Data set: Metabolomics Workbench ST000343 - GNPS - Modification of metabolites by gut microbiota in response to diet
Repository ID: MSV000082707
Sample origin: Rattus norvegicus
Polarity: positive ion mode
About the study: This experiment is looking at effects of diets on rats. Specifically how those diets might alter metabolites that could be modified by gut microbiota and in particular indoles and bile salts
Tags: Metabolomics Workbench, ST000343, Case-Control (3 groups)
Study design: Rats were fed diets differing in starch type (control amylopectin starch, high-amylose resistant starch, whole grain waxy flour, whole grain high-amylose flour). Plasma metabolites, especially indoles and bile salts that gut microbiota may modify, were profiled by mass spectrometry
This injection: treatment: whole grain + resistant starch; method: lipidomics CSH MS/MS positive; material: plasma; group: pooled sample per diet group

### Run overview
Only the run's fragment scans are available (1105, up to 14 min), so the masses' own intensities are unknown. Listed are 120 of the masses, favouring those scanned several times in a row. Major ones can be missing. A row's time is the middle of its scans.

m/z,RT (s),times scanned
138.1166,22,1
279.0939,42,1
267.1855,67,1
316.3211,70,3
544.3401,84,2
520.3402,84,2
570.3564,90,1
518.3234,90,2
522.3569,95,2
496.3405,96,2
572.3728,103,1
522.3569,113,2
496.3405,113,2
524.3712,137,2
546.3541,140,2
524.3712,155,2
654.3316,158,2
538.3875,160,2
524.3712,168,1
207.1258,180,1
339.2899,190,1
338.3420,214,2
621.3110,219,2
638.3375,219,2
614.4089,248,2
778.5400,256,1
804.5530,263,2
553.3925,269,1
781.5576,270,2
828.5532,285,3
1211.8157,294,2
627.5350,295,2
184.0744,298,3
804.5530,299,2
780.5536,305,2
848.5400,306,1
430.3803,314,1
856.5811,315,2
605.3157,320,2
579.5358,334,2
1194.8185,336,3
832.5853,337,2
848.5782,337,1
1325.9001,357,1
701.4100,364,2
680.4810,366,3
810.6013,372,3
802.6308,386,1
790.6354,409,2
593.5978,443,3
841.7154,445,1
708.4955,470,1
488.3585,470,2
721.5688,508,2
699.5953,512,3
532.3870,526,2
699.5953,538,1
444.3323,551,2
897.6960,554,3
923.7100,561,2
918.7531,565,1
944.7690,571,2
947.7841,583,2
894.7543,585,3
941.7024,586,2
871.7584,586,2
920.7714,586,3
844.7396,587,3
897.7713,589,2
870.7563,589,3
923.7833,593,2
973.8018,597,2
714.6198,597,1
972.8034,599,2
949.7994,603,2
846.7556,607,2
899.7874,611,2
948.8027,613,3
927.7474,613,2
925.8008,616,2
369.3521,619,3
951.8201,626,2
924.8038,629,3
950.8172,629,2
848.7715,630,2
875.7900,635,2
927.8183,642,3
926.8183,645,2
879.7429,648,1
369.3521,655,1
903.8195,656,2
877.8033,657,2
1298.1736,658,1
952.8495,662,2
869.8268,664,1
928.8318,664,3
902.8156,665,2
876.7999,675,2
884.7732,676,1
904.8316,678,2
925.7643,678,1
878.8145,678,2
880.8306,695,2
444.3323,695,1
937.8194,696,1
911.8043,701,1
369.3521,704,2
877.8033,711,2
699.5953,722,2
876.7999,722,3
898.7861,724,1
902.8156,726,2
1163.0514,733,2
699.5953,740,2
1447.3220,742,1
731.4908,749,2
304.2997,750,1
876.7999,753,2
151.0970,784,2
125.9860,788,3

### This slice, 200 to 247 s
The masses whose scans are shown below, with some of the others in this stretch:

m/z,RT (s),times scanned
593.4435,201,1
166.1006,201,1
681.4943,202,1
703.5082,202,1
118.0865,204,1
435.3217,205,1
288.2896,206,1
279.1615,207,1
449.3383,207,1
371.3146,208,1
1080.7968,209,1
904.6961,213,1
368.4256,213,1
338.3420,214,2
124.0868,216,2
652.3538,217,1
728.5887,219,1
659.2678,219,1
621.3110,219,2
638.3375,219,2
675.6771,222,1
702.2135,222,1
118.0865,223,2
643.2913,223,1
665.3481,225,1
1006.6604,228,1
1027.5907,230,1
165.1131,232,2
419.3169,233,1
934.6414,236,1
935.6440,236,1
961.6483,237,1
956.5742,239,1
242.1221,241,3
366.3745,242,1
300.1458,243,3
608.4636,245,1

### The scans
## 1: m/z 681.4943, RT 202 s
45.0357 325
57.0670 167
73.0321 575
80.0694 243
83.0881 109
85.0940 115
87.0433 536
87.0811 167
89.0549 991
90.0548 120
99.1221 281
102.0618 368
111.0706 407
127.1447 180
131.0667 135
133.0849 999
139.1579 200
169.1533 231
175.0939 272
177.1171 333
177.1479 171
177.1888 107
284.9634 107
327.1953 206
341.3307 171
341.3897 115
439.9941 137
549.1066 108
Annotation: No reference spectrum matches. No confident formula.

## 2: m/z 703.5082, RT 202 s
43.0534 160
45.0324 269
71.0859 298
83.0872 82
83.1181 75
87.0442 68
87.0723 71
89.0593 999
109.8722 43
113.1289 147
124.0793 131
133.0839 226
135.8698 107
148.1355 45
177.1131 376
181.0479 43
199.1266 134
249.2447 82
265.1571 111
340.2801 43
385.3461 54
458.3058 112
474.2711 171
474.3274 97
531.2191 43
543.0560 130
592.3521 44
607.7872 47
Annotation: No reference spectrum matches. No confident formula.

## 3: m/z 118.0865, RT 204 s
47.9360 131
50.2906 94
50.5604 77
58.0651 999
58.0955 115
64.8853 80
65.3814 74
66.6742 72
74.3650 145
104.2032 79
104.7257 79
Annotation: Composition C5H12NO2+; not identified further.

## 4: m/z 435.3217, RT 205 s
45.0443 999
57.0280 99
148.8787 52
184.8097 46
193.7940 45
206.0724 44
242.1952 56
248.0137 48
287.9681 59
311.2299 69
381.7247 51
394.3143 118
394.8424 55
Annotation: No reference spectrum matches. Ranked ion formulas (unconfirmed): C25H43N2O4+, score 0.14.

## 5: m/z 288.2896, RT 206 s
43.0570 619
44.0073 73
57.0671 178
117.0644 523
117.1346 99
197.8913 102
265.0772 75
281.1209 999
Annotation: Tentative composition C17H38NO2+. A better scan would help confirm this. Much of the strong signal is not assigned to this ion.

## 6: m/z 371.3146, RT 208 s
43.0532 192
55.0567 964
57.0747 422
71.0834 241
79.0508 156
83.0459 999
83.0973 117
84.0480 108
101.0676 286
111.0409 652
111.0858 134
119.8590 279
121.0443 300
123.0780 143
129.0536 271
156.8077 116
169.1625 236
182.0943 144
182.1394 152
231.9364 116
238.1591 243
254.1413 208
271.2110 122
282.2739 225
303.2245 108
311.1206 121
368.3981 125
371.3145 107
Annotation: Composition C22H43O4+; not identified further. A better scan would help confirm this. Much of the strong signal is not assigned to this ion.

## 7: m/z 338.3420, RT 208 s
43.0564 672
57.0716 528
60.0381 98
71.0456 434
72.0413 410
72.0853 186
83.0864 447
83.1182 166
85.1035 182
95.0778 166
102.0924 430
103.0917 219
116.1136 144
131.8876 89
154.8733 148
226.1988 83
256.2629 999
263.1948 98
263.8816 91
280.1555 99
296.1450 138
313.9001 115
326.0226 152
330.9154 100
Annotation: Tentative composition C22H44NO+. Much of the strong signal is not assigned to this ion.

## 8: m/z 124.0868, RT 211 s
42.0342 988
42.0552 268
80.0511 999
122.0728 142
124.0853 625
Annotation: Tentative composition C6H10N3+. A better scan would help confirm this.

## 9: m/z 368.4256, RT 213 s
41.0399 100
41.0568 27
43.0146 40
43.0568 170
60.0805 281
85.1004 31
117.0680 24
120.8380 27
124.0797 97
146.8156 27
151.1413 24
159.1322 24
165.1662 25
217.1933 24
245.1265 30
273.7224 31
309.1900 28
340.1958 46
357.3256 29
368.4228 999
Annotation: C25H54N+; most likely C25H54N as [M]+. No structure assigned.

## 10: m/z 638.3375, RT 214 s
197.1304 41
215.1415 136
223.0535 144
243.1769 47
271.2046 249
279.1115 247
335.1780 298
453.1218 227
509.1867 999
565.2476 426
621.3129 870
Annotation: Tentative composition C33H54NO7P2+.

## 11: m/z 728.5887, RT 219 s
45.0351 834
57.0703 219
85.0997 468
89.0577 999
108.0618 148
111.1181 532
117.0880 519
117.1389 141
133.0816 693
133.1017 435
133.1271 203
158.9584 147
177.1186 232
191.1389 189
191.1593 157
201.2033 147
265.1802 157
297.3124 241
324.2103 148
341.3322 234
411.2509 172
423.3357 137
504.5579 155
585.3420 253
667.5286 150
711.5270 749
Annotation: C38H82NO11+; most likely C38H78O11 as [M+NH4]+. No structure assigned. Much of the strong signal is not assigned to this ion.

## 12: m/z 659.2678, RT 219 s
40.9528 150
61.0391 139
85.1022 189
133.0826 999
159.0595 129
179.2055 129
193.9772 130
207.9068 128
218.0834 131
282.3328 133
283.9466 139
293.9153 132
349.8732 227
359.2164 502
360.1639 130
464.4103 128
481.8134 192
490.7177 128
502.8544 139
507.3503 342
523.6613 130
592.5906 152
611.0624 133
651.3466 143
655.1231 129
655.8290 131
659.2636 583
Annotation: Tentative composition C33H50KO7P2+. Another ion of the same compound would help confirm this. Much of the strong signal is not assigned to this ion.

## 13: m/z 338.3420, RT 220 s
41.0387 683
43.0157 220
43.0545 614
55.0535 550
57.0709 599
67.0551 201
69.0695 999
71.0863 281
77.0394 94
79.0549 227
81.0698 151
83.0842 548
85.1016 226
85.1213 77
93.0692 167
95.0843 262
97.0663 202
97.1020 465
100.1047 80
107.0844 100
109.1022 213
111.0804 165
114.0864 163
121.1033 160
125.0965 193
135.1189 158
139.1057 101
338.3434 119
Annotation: Tentative composition C22H44NO+. A better scan would help confirm this.

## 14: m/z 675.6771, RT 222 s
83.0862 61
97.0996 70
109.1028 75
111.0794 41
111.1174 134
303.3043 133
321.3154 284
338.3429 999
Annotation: Composition C44H87N2O2+; not identified further. Another ion of the same compound would help confirm this.

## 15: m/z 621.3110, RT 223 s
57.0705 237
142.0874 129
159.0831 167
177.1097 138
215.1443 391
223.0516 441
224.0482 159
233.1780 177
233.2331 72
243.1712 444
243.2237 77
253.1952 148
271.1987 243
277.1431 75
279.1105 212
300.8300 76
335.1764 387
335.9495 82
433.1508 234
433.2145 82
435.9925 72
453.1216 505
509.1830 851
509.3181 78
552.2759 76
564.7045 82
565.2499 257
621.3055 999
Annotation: C33H51O7P2+; most likely C33H50O7P2 as [M+H]+. No structure assigned. Likely class: Benzene and substituted derivatives. A better scan would help confirm this.
Candidates for C33H50O7P2 [M+H]+, with the chance of each: CC(C)(C)c1ccc(OP2OCC3(CO2)COP(=O)(Oc2ccc(C(C)(C)C)cc2C(C)(C)C)OC3)c(C(C)(C)C)c1: 29%; CC(C)(C)c1ccc(OP2(=O)OCC3(CO2)COP(=O)(c2ccc(C(C)(C)C)cc2C(C)(C)C)OC3)c(C(C)(C)C)c1 (in silico): 3%; other: 68%

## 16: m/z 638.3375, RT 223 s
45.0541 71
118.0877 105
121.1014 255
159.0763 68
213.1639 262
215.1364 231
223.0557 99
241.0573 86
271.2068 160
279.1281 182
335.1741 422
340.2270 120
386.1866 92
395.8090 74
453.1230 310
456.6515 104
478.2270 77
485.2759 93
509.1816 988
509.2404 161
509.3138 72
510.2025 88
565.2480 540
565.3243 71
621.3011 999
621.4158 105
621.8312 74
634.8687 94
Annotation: Comes out with scan 15, and the two masses fit one molecule, C33H50O7P2, as [M+H]+ there and [M+NH4]+ here. Going by this scan only: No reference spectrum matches. No confident formula.

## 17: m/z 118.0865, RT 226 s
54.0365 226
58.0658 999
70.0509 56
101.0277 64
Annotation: Composition C5H12NO2+; not identified further. A better scan would help confirm this.

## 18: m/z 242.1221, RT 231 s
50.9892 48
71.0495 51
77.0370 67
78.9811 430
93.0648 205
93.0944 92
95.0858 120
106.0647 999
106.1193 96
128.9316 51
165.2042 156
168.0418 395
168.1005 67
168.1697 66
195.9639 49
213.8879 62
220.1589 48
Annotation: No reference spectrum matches. No confident formula.

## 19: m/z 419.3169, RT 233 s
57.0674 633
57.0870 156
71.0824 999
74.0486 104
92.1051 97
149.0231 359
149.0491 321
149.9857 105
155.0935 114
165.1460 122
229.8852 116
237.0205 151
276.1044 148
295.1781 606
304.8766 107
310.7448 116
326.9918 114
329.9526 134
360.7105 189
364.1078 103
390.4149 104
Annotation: Composition C26H43O4+; not identified further. Much of the strong signal is not assigned to this ion.

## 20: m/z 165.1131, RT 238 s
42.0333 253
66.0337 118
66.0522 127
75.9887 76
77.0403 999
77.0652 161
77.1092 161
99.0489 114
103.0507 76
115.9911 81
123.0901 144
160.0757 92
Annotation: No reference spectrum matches. No confident formula.

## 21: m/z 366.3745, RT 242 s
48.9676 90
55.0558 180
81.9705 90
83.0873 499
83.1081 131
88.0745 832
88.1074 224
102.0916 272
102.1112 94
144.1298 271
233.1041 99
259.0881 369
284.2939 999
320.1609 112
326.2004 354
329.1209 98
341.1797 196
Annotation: Tentative composition C24H48NO+. A better scan would help confirm this. Much of the strong signal is not assigned to this ion.

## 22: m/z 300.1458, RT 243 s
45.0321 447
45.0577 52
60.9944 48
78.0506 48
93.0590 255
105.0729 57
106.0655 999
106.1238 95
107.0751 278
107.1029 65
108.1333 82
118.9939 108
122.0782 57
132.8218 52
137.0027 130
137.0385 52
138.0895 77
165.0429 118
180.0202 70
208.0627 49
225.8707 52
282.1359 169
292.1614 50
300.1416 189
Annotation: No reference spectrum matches. No confident formula.

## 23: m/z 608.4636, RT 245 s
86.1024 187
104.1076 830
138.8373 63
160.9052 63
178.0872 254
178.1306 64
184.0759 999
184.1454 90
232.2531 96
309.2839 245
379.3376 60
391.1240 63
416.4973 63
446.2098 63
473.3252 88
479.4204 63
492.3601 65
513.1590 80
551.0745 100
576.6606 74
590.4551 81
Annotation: C32H67NO7P+; most likely C32H66NO7P as [M+H]+. No structure assigned. Likely class: Glycerophospholipids.

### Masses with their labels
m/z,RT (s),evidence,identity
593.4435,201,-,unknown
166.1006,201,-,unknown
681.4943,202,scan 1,unknown
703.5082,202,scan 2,unknown
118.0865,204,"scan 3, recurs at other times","C5H12NO2+ (perhaps background, or a peak's tail)"
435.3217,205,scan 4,unknown
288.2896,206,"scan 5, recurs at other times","tentatively C17H38NO2+ (the spectrum may be mixed) (perhaps background, or a peak's tail)"
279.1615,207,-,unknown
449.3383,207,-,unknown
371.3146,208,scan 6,probably C22H43O4+ (the spectrum may be mixed)
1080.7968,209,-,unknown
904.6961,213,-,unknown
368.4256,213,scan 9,probably C25H54N [M]+
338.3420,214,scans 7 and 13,tentatively C22H44NO+ (the spectrum may be mixed)
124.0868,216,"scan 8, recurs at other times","tentatively C6H10N3+ (perhaps background, or a peak's tail)"
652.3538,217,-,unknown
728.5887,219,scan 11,probably C38H78O11 [M+NH4]+ (the spectrum may be mixed)
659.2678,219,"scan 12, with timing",probably [M+K]+ of the molecule that gives 621.3110 (C33H50O7P2)
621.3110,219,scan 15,probably C33H50O7P2 [M+H]+
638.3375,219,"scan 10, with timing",probably [M+NH4]+ of the molecule that gives 621.3110 (C33H50O7P2)
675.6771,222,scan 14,probably C44H87N2O2+
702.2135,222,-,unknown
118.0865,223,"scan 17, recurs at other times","probably C5H12NO2+ (perhaps background, or a peak's tail)"
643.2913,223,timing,probably [M+Na]+ of the molecule that gives 621.3110 (C33H50O7P2)
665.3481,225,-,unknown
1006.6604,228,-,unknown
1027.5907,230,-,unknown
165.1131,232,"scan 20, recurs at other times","unknown (perhaps background, or a peak's tail)"
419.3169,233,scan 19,probably C26H43O4+ (the spectrum may be mixed)
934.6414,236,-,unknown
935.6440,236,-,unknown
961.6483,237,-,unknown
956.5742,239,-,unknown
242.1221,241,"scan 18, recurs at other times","unknown (perhaps background, or a peak's tail)"
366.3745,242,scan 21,tentatively C24H48NO+ (the spectrum may be mixed)
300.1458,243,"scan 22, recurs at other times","unknown (perhaps background, or a peak's tail)"
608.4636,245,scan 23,probably C32H66NO7P [M+H]+

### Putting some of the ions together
- At 219 s, 4 masses probably come from one molecule, C33H50O7P2: 621.3110 [M+H]+, 643.2913 [M+Na]+, 638.3375 [M+NH4]+ and 659.2678 [M+K]+.